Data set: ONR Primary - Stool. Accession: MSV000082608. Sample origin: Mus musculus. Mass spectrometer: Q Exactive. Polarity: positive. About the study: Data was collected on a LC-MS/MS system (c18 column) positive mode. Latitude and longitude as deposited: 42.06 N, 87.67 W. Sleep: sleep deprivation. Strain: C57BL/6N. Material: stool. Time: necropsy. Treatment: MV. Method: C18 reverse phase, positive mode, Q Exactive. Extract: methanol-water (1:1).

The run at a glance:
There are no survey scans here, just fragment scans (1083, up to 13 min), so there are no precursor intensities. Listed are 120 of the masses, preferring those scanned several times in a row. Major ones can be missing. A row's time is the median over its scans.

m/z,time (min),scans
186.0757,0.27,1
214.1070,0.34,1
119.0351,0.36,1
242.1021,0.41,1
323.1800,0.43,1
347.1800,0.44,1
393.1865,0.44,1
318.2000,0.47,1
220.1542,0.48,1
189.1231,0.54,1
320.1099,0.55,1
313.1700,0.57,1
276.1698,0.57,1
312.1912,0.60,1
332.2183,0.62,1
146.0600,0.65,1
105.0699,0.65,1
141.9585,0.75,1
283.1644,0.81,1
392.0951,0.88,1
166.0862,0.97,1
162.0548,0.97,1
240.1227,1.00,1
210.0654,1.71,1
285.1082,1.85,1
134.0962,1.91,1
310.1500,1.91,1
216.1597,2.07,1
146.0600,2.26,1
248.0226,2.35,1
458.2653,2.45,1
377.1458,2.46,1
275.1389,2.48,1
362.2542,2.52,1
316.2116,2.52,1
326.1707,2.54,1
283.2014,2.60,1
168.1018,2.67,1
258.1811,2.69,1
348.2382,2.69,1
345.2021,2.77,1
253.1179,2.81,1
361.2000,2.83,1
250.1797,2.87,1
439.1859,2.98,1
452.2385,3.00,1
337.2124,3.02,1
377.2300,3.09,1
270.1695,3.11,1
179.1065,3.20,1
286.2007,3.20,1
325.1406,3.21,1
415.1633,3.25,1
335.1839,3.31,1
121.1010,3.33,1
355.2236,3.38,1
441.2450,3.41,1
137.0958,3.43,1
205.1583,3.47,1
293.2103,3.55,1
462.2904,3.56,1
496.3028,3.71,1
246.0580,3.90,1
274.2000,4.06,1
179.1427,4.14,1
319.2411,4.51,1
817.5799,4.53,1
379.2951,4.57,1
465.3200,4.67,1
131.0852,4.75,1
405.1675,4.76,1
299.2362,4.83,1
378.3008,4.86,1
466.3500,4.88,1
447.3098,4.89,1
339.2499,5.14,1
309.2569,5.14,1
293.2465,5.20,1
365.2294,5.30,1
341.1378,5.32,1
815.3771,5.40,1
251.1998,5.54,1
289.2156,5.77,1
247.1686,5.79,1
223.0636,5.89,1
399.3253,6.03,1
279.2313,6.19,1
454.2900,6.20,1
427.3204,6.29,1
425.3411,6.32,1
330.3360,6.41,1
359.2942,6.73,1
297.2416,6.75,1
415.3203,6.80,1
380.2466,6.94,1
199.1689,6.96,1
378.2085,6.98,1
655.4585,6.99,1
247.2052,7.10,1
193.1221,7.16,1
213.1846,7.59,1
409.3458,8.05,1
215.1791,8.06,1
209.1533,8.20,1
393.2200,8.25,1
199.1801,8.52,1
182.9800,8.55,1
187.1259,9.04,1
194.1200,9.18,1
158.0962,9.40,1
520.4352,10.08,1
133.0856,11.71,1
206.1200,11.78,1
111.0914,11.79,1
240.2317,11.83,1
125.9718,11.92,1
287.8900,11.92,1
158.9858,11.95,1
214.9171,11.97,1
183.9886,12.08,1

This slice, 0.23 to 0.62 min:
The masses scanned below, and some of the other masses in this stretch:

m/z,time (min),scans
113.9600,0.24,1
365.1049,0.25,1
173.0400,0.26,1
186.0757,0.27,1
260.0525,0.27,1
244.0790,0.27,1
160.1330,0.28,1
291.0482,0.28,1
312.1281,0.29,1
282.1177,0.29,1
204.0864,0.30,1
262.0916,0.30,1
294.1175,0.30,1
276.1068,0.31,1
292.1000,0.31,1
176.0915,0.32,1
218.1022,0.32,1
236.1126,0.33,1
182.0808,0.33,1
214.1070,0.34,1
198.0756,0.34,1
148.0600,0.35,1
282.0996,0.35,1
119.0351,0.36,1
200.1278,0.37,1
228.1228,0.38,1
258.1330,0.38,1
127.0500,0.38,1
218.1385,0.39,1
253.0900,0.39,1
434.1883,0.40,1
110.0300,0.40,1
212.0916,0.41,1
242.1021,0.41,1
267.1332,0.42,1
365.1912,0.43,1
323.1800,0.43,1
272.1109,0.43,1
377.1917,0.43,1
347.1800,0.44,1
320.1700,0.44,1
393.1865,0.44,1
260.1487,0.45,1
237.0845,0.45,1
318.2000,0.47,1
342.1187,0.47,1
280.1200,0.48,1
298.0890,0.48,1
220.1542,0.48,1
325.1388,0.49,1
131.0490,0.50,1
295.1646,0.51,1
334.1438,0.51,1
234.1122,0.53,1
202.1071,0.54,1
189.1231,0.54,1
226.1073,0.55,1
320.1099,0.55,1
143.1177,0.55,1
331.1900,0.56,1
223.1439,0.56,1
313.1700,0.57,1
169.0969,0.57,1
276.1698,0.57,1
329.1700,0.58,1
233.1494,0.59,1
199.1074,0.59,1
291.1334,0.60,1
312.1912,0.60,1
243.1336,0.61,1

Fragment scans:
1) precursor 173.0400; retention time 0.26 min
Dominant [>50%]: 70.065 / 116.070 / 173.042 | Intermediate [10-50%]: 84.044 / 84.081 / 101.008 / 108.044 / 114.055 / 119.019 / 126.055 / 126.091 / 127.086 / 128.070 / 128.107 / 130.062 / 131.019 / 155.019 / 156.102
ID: By mass alone: 70.065 C4H8N+. Commonly read as 70.065 (proline immonium), though other structures fit.

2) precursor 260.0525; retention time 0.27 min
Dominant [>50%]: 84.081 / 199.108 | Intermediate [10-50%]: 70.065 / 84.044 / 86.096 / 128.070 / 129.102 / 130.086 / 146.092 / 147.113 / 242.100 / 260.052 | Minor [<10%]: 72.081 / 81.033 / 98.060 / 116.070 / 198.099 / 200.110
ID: Tentative composition C6H15NO8P+. This spectrum alone may not be enough to confirm it.
Annotated peaks: 70.065: C4H8N+; 72.081: C4H10N+; 81.033: C5H5O+; 84.044: C4H6NO+; 84.081: C5H10N+; 86.096: C5H12N+; 98.060: C5H8NO+; 116.070: C5H10NO2+; 128.070: C6H10NO2+; 130.086: C6H12NO2+; 260.052: C6H15NO8P+ (precursor)
Possible structures for C6H14NO8P [M+H]+ (probability): glycero-3-phosphoserine, NC(COP(=O)(O)OCC(O)CO)C(=O)O, p=52%; NC(COP(=O)(O)OC(CO)CO)C(=O)O, p=3%; other, p=45%

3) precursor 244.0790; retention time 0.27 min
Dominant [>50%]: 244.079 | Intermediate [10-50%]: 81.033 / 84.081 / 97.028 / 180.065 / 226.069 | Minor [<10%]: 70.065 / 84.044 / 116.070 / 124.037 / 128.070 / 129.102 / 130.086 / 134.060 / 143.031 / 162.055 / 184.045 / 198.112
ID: C8H15NNaO6+; most likely C8H15NO6 as [M+Na]+. No structure assigned.
Annotated peaks: 70.065: C4H8N+; 81.033: C5H5O+; 84.044: C4H6NO+; 84.081: C5H10N+; 97.028: C5H5O2+; 116.070: C5H10NO2+; 124.037: C4H7NNaO2+; 128.070: C6H10NO2+; 130.086: C6H12NO2+; 134.060: C8H8NO+; 143.031: C4H8NaO4+; 226.069: C8H13NNaO5+ (H2O lost); 244.079: C8H15NNaO6+ (precursor)
Possible structures for C8H15NO6 [M+Na]+ (probability): N-acetylglucosamine, CC(=O)NC1C(O)OC(CO)C(O)C1O, p=28%; N-Acetyl-D-Mannosamine, CC(=O)NC(C=O)C(O)C(O)C(O)CO, p=7%; other, p=65%

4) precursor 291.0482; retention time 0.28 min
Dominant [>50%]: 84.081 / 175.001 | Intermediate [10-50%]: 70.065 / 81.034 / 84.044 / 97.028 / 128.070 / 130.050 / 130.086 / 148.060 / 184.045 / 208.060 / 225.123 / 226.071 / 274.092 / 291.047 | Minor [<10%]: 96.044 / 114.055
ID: Tentative composition C10H12KN4O4+. This ion alone may not settle the call.
Annotated peaks: 70.065: C4H8N+; 81.034: C5H5O+; 84.044: C4H6NO+; 84.081: C5H10N+; 96.044: C5H6NO+; 97.028: C5H5O2+; 114.055: C5H8NO2+; 128.070: C6H10NO2+; 130.050: C5H8NO3+; 148.060: C5H10NO4+; 291.047: C10H12KN4O4+ (precursor)

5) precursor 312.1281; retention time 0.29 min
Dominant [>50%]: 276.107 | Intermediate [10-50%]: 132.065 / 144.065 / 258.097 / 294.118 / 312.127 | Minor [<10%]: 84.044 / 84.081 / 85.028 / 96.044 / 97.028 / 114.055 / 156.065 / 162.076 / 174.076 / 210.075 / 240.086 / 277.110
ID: C11H22NO9+; most likely C11H21NO9 as [M+H]+. No structure assigned.
Annotated peaks: 84.044: C4H6NO+; 84.081: C5H10N+; 85.028: C4H5O2+; 96.044: C5H6NO+; 97.028: C5H5O2+; 114.055: C5H8NO2+; 132.065: C5H10NO3+; 144.065: C6H10NO3+; 156.065: C7H10NO3+; 162.076: C6H12NO4+; 174.076: C7H12NO4+; 210.075: C10H12NO4+; 240.086: C11H14NO5+; 258.097: C11H16NO6+ (3 H2O lost); 276.107: C11H18NO7+ (2 H2O lost); 294.118: C11H20NO8+ (H2O lost); 312.127: C11H22NO9+ (precursor)

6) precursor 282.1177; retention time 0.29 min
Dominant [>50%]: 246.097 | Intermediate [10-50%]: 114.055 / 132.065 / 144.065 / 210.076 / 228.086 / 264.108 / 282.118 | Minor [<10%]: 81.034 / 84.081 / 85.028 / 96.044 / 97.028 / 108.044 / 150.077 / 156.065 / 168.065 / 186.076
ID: C10H20NO8+; most likely C10H19NO8 as [M+H]+. No structure assigned.
Annotated peaks: 81.034: C5H5O+; 84.081: C5H10N+; 85.028: C4H5O2+; 96.044: C5H6NO+; 97.028: C5H5O2+; 108.044: C6H6NO+; 114.055: C5H8NO2+; 132.065: C5H10NO3+; 144.065: C6H10NO3+; 150.077: C5H12NO4+; 156.065: C7H10NO3+; 168.065: C8H10NO3+; 186.076: C8H12NO4+; 210.076: C10H12NO4+; 228.086: C10H14NO5+ (3 H2O lost); 246.097: C10H16NO6+ (2 H2O lost); 264.108: C10H18NO7+ (H2O lost); 282.118: C10H20NO8+ (precursor)

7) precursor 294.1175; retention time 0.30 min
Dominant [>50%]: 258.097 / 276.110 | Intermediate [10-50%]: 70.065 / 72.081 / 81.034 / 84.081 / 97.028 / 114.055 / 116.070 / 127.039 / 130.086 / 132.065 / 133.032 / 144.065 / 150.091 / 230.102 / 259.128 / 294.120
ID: Appears at about the same time as scan 5, and together they fit one molecule, C11H21NO9, as [M+H]+ there and [M+H-H2O]+ here. So this ion is probably C11H20NO8+.
Annotated peaks: 70.065: C4H8N+; 72.081: C4H10N+; 81.034: C5H5O+; 84.081: C5H10N+; 97.028: C5H5O2+; 114.055: C5H8NO2+; 116.070: C5H10NO2+; 127.039: C6H7O3+; 130.086: C6H12NO2+; 132.065: C5H10NO3+; 144.065: C6H10NO3+; 150.091: C9H12NO+; 230.102: C10H16NO5+ (CH2O2 + H2O lost); 258.097: C11H16NO6+ (2 H2O lost); 294.120: C11H20NO8+ (precursor)

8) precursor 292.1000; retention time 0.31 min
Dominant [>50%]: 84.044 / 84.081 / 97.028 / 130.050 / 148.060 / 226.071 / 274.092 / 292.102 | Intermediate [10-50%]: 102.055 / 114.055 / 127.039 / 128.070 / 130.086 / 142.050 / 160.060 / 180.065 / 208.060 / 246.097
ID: Tentative composition C11H18NO8+.
Annotated peaks: 84.044: C4H6NO+; 84.081: C5H10N+; 97.028: C5H5O2+; 102.055: C4H8NO2+; 114.055: C5H8NO2+; 127.039: C6H7O3+; 128.070: C6H10NO2+; 130.050: C5H8NO3+; 130.086: C6H12NO2+; 142.050: C6H8NO3+; 148.060: C5H10NO4+; 160.060: C6H10NO4+; 180.065: C9H10NO3+; 208.060: C10H10NO4+; 226.071: C10H12NO5+; 246.097: C10H16NO6+ (CH2O2 lost); 274.092: C11H16NO7+ (H2O lost); 292.102: C11H18NO8+ (precursor)

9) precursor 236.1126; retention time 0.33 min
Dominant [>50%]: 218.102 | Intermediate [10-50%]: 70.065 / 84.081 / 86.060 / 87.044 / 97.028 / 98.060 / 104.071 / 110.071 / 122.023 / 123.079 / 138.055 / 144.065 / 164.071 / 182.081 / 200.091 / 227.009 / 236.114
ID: C9H18NO6+; most likely C9H17NO6 as [M+H]+. No structure assigned.
Annotated peaks: 70.065: C4H8N+; 84.081: C5H10N+; 86.060: C4H8NO+; 87.044: C4H7O2+; 97.028: C5H5O2+; 98.060: C5H8NO+; 104.071: C4H10NO2+; 122.023: C6H4NO2+; 138.055: C7H8NO2+; 144.065: C6H10NO3+ (C3H8O3 lost); 164.071: C9H10NO2+; 182.081: C9H12NO3+ (3 H2O lost); 200.091: C9H14NO4+ (2 H2O lost); 218.102: C9H16NO5+ (H2O lost); 236.114: C9H18NO6+ (precursor)
Possible structures for C9H17NO6 [M+H]+ (probability): CCC(=O)NC(C=O)C(O)C(O)C(O)CO, p=7%; O=C(O)CCCNCC(=O)C(O)C(O)CO (in silico), p=4%; other, p=89%

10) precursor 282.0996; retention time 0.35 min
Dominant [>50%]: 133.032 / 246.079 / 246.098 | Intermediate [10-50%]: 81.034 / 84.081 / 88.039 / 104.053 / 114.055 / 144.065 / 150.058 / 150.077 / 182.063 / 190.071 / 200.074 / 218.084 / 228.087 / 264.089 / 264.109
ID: Tentative composition C10H20NO6S+.
Annotated peaks: 81.034: C5H5O+; 84.081: C5H10N+; 88.039: C3H6NO2+; 104.053: C4H10NS+; 114.055: C5H8NO2+; 133.032: C5H9O2S+; 144.065: C6H10NO3+; 150.058: C5H12NO2S+; 182.063: C9H12NOS+; 190.071: C7H12NO5+ (C3H8OS lost); 200.074: C9H14NO2S+; 218.084: C9H16NO3S+ (CH2O2 + H2O lost); 228.087: C10H14NO5+; 246.079: C10H16NO4S+ (2 H2O lost); 246.098: C10H16NO6+; 264.089: C10H18NO5S+ (H2O lost)

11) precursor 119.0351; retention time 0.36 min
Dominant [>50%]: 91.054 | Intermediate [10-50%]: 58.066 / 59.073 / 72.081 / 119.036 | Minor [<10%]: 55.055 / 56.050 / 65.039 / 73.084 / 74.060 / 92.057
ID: Ion formula C5H3N4+; adduct and structure open. This ion alone may not settle the call.

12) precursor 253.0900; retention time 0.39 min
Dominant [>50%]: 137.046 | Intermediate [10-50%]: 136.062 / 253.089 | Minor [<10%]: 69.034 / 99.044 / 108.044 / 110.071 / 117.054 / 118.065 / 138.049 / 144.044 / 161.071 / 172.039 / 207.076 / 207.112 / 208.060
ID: C10H13N4O4+; most likely C10H12N4O4 as [M+H]+. No structure assigned.
Annotated peaks: 117.054: C5H9O3+; 118.065: C8H8N+; 137.046: C5H5N4O+; 161.071: C9H9N2O+ (CH4N2O3 lost)
Possible structures for C10H12N4O4 [M+H]+ (probability): Deoxyinosine, O=c1[nH]cnc2c1ncn2C1CC(O)C(CO)O1, p=20%; O=c1[nH]cnc2c1ncn2C1OC(CO)CC1O, p=3%; other, p=77%

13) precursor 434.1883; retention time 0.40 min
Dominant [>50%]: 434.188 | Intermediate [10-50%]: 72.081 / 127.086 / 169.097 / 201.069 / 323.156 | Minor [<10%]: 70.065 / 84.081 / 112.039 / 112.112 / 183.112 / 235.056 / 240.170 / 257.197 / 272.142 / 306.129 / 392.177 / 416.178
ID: C17H32N5O4S2+; most likely C17H31N5O4S2 as [M+H]+. No structure assigned. Class: Carboxylic acids and derivatives.
Annotated peaks: 70.065: C4H8N+; 72.081: C4H10N+; 84.081: C5H10N+; 112.039: C5H6NO2+; 112.112: C7H14N+; 127.086: C6H11N2O+; 169.097: C8H13N2O2+; 183.112: C9H15N2O2+; 240.170: C12H22N3O2+; 257.197: C12H25N4O2+; 272.142: C12H22N3O2S+; 306.129: C12H24N3O2S2+; 323.156: C12H27N4O2S2+; 392.177: C15H30N5O3S2+ (C2H2O lost); 416.178: C17H30N5O3S2+ (H2O lost); 434.188: C17H32N5O4S2+ (precursor)

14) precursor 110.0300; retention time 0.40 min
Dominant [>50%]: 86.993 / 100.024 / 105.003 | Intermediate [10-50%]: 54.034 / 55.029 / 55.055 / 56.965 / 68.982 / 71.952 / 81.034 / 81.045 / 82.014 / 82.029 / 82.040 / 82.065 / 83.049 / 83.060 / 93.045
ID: Unassigned.

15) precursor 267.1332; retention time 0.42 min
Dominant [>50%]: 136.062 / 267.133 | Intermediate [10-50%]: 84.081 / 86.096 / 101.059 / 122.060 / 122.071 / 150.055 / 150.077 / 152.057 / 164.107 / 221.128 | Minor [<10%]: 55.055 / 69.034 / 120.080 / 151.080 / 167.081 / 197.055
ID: Tentative composition C13H19N2O4+. This scan alone may not settle the call.

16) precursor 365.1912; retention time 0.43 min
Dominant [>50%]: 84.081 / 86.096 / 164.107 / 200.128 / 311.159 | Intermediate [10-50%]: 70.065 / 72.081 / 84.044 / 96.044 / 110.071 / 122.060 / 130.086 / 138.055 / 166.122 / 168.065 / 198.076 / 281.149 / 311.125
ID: Tentative composition C15H29N2O8+.
Annotated peaks: 70.065: C4H8N+; 72.081: C4H10N+; 84.044: C4H6NO+; 84.081: C5H10N+; 86.096: C5H12N+; 96.044: C5H6NO+; 122.060: C7H8NO+; 130.086: C6H12NO2+; 138.055: C7H8NO2+; 164.107: C10H14NO+; 166.122: C10H16NO+; 168.065: C8H10NO3+; 198.076: C9H12NO4+; 200.128: C10H18NO3+; 281.149: C14H21N2O4+; 311.159: C15H23N2O5+ (3 H2O lost)

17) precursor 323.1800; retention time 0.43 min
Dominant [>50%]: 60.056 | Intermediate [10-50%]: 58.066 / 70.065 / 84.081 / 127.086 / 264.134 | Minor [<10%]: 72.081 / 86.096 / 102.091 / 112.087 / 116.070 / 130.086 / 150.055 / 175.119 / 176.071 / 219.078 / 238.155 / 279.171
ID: By mass alone: 130.086 C6H12NO2+, 127.086 C6H11N2O+, 116.070 C5H10NO2+, 84.081 C5H10N+, 70.065 C4H8N+, 58.066 C3H8N+. Commonly read as 84.081 (lysine or pipecolate immonium), 70.065 (proline immonium), though other structures fit.

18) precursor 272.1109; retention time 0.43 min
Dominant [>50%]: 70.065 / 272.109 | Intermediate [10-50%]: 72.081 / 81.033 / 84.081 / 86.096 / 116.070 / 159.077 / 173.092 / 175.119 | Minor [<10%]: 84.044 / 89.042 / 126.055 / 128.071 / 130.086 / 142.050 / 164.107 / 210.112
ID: Tentative composition C10H19NNaO6+. This ion alone may not settle the call.
Annotated peaks: 70.065: C4H8N+; 72.081: C4H10N+; 81.033: C5H5O+; 84.044: C4H6NO+; 84.081: C5H10N+; 86.096: C5H12N+; 116.070: C5H10NO2+; 126.055: C6H8NO2+; 128.071: C6H10NO2+; 130.086: C6H12NO2+; 142.050: C6H8NO3+; 272.109: C10H19NNaO6+ (precursor)

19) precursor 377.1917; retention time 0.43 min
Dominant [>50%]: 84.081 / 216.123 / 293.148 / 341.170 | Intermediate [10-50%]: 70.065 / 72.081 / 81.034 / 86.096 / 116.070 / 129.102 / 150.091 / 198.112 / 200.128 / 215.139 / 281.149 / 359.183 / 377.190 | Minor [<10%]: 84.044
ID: C16H29N2O8+; most likely C16H28N2O8 as [M+H]+. No structure assigned. Class: Carboxylic acids and derivatives.
Annotated peaks: 70.065: C4H8N+; 72.081: C4H10N+; 81.034: C5H5O+; 84.044: C4H6NO+; 84.081: C5H10N+; 86.096: C5H12N+; 116.070: C5H10NO2+; 129.102: C6H13N2O+; 150.091: C9H12NO+; 198.112: C10H16NO3+; 200.128: C10H18NO3+; 215.139: C10H19N2O3+; 216.123: C10H18NO4+; 281.149: C14H21N2O4+; 293.148: C15H21N2O4+; 341.170: C16H25N2O6+ (2 H2O lost); 377.190: C16H29N2O8+ (precursor)
Possible structures for C16H28N2O8 [M+H]+ (probability): CC(C)C(NCC(=O)C(O)C(O)C(O)CO)C(=O)N1CCCC1C(=O)O (in silico), p=9%; CC(C)C(NCC1(O)OC(CO)C(O)C1O)C(=O)N1CCCC1C(=O)O (in silico), p=5%; other, p=86%

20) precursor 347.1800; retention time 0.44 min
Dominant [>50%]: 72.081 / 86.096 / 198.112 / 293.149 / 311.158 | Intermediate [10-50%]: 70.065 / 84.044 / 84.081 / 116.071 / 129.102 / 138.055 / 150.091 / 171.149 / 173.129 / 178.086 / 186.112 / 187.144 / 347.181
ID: Tentative composition C15H27N2O7+. This scan alone may not settle the call.
Annotated peaks: 70.065: C4H8N+; 72.081: C4H10N+; 84.044: C4H6NO+; 84.081: C5H10N+; 86.096: C5H12N+; 116.071: C5H10NO2+; 129.102: C6H13N2O+; 138.055: C7H8NO2+; 150.091: C9H12NO+; 171.149: C9H19N2O+; 173.129: C8H17N2O2+; 178.086: C10H12NO2+; 186.112: C9H16NO3+; 187.144: C9H19N2O2+; 198.112: C10H16NO3+; 293.149: C15H21N2O4+ (3 H2O lost); 311.158: C15H23N2O5+ (2 H2O lost); 347.181: C15H27N2O7+ (precursor)

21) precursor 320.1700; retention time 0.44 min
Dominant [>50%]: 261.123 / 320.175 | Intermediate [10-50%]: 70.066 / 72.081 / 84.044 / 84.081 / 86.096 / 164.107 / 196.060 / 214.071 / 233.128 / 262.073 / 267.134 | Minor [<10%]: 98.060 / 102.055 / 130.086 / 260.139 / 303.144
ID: By mass alone: 164.107 C10H14NO+, 130.086 C6H12NO2+, 102.055 C4H8NO2+, 98.060 C5H8NO+, 86.096 C5H12N+, 84.081 C5H10N+, 84.044 C4H6NO+, 72.081 C4H10N+, 70.066 C4H8N+. Commonly read as 86.096 (leucine or isoleucine immonium), 84.081 (lysine or pipecolate immonium), 84.044 (glutamate or glutamine fragment), though other structures fit.

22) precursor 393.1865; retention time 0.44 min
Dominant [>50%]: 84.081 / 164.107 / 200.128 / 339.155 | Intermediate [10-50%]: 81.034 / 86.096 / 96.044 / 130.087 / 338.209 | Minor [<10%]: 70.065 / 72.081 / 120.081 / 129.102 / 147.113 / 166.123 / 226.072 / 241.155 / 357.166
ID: C16H29N2O9+; most likely C16H28N2O9 as [M+H]+. No structure assigned.
Annotated peaks: 70.065: C4H8N+; 72.081: C4H10N+; 81.034: C5H5O+; 84.081: C5H10N+; 86.096: C5H12N+; 96.044: C5H6NO+; 120.081: C8H10N+; 129.102: C6H13N2O+; 130.087: C6H12NO2+; 147.113: C6H15N2O2+; 164.107: C10H14NO+; 166.123: C10H16NO+; 200.128: C10H18NO3+; 241.155: C12H21N2O3+; 339.155: C16H23N2O6+ (3 H2O lost); 357.166: C16H25N2O7+ (2 H2O lost)

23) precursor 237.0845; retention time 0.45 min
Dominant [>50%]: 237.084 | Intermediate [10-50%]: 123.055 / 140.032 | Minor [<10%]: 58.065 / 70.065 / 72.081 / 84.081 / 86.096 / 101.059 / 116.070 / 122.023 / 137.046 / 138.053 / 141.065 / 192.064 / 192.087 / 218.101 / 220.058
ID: Tentative composition C9H14N2NaO4+.
Annotated peaks: 58.065: C3H8N+; 70.065: C4H8N+; 72.081: C4H10N+; 84.081: C5H10N+; 86.096: C5H12N+; 101.059: C5H9O2+; 116.070: C5H10NO2+; 122.023: C6H4NO2+; 123.055: C6H7N2O+; 138.053: C5H9NNaO2+ (C4H5NO2 lost); 140.032: C4H7NNaO3+ (C5H7NO lost); 141.065: C6H9N2O2+ (C3H5NaO2 lost); 220.058: C9H11NNaO4+ (NH3 lost); 237.084: C9H14N2NaO4+ (precursor)

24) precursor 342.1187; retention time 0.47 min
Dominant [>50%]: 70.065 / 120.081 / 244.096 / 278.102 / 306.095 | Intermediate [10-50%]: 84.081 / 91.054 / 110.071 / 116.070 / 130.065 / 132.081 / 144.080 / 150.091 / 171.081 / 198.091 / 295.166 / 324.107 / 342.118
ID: C15H20NO8+; most likely C15H19NO8 as [M+H]+. No structure assigned.
Annotated peaks: 70.065: C4H8N+; 84.081: C5H10N+; 91.054: C7H7+; 116.070: C5H10NO2+; 120.081: C8H10N+; 130.065: C9H8N+; 132.081: C9H10N+; 144.080: C10H10N+; 150.091: C9H12NO+; 171.081: C12H11O+; 198.091: C13H12NO+; 244.096: C14H14NO3+; 278.102: C14H16NO5+ (CH2O2 + H2O lost); 324.107: C15H18NO7+ (H2O lost); 342.118: C15H20NO8+ (precursor)
Possible structures for C15H19NO8 [M+H]+ (probability): O=C(O)C(Cc1ccccc1)NC(=O)C1OC(O)C(O)C(O)C1O (in silico), p=15%; O=CC(O)C(O)C(O)C(O)C(=O)NC(Cc1ccccc1)C(=O)O (in silico), p=3%; other, p=82%

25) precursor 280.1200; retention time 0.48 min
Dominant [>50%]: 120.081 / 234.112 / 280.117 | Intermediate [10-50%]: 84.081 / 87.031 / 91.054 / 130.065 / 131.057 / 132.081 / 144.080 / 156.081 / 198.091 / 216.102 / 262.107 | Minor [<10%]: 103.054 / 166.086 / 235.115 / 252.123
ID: Reads as metal adduct ion.

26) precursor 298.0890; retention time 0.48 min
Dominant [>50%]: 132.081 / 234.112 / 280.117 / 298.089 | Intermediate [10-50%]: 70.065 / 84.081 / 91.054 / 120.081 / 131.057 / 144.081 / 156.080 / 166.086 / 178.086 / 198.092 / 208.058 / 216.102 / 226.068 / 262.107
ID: Tentative composition C11H17NNaO7+.
Annotated peaks: 70.065: C4H8N+; 84.081: C5H10N+; 91.054: C7H7+; 120.081: C8H10N+; 132.081: C9H10N+; 144.081: C10H10N+; 156.080: C11H10N+; 166.086: C9H12NO2+; 178.086: C10H12NO2+; 208.058: C8H11NNaO4+ (C3H6O3 lost); 226.068: C8H13NNaO5+ (C3H4O2 lost); 298.089: C11H17NNaO7+ (precursor)
Possible structures for C11H17NO7 [M+Na]+ (probability): CC(O)=NC1C2OCC(O2)C(O)C1OC(C)C(=O)O, p=30%; other, p=70%

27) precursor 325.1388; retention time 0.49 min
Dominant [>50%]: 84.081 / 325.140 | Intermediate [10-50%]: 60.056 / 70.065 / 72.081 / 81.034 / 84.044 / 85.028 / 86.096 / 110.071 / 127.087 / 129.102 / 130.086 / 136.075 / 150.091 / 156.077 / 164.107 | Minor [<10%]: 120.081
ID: Tentative composition C15H21N2O6+. This scan alone may not settle the call.
Annotated peaks: 70.065: C4H8N+; 72.081: C4H10N+; 81.034: C5H5O+; 84.044: C4H6NO+; 84.081: C5H10N+; 85.028: C4H5O2+; 86.096: C5H12N+; 120.081: C8H10N+; 127.087: C6H11N2O+; 129.102: C6H13N2O+; 130.086: C6H12NO2+; 136.075: C8H10NO+; 150.091: C9H12NO+; 164.107: C10H14NO+; 325.140: C15H21N2O6+ (precursor)

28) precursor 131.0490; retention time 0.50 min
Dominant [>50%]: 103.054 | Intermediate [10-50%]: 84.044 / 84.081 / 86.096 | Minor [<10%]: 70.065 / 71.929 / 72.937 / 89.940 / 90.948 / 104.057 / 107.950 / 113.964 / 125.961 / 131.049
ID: Mass differences fit CO to 103.054. By mass alone: 103.054 C8H7+, 84.081 C5H10N+.

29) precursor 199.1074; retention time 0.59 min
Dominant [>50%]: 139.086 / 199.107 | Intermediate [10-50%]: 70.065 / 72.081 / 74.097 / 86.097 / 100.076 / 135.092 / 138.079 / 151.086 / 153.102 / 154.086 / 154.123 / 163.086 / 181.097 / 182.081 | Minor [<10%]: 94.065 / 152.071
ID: C9H15N2O3+; most likely C9H14N2O3 as [M+H]+. No structure assigned.
Annotated peaks: 70.065: C4H8N+; 72.081: C4H10N+; 74.097: C4H12N+; 86.097: C5H12N+; 94.065: C6H8N+; 100.076: C5H10NO+ (C4H5NO2 lost); 135.092: C8H11N2+ (CH2O2 + H2O lost); 138.079: C7H10N2O+•; 139.086: C7H11N2O+ (C2H4O2 lost); 151.086: C8H11N2O+ (CH4O2 lost); 152.071: C8H10NO2+ (CH5NO lost); 153.102: C8H13N2O+ (CH2O2 lost); 154.086: C8H12NO2+ (CH3NO lost); 163.086: C9H11N2O+ (2 H2O lost); 181.097: C9H13N2O2+ (H2O lost); 182.081: C9H12NO3+ (NH3 lost); 199.107: C9H15N2O3+ (precursor)

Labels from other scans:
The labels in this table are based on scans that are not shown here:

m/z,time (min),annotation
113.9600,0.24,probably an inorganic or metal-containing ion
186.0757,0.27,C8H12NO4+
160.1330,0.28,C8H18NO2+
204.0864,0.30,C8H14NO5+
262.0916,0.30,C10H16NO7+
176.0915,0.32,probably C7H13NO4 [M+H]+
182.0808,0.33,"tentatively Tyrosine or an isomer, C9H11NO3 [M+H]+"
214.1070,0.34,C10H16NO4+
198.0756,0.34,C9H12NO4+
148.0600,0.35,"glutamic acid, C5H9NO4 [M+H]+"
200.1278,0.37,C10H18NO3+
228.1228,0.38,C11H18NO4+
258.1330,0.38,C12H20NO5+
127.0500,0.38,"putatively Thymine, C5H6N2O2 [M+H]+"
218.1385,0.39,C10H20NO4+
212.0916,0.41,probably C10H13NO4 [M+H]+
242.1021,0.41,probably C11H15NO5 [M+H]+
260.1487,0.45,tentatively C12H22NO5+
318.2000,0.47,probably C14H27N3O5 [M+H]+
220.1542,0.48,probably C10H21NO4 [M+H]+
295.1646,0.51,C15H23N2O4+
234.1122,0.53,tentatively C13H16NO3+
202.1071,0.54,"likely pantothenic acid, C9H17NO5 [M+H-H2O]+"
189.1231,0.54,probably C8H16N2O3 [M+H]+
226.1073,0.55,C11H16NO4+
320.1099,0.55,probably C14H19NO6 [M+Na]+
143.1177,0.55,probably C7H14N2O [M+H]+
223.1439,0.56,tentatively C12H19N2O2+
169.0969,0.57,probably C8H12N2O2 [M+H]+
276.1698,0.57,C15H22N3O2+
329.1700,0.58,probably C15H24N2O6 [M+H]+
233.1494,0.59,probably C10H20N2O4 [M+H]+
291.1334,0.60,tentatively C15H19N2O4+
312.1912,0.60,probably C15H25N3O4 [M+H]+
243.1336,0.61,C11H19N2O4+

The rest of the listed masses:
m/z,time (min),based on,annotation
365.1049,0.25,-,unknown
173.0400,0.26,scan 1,unknown
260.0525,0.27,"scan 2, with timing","tentatively C6H15NO8P+, though it may just be [M+K]+ of the molecule that gives 244.0790 (C8H15NO6)"
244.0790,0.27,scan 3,probably C8H15NO6 [M+Na]+
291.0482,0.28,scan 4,tentatively C10H12KN4O4+
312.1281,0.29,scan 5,probably C11H21NO9 [M+H]+
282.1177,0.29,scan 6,probably C10H19NO8 [M+H]+
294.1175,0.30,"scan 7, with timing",probably [M+H-H2O]+ of the molecule that gives 312.1281 (C11H21NO9)
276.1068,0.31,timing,probably [M+H-2H2O]+ of the molecule that gives 312.1281 (C11H21NO9)
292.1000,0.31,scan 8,tentatively C11H18NO8+
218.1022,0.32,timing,probably [M+H-H2O]+ of the molecule that gives 236.1126 (C9H17NO6)
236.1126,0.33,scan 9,probably C9H17NO6 [M+H]+
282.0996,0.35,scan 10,tentatively C10H20NO6S+
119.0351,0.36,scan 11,probably C5H3N4+
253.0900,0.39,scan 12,probably C10H12N4O4 [M+H]+
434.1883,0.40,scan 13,probably C17H31N5O4S2 [M+H]+
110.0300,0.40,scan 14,unknown
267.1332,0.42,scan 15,tentatively C13H19N2O4+
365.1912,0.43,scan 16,tentatively C15H29N2O8+
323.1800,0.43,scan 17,unknown
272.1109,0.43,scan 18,tentatively C10H19NNaO6+
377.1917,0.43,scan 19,probably C16H28N2O8 [M+H]+
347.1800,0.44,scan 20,tentatively C15H27N2O7+
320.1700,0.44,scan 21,unknown
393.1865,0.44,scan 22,probably C16H28N2O9 [M+H]+
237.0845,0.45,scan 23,tentatively C9H14N2NaO4+
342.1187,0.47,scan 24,probably C15H19NO8 [M+H]+
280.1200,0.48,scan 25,probably a metal adduct ion
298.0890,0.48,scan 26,tentatively C11H17NNaO7+
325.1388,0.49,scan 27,tentatively C15H21N2O6+
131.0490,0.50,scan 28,unknown
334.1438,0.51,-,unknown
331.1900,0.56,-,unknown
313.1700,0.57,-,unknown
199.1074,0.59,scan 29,probably C9H14N2O3 [M+H]+

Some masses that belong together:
- At 0.29 min, 3 masses probably come from one molecule, C11H21NO9: 312.1281 [M+H]+, 294.1175 [M+H-H2O]+ and 276.1068 [M+H-2H2O]+.
- At 0.33 min, 2 masses probably come from one molecule, C9H17NO6: 236.1126 [M+H]+ and 218.1022 [M+H-H2O]+.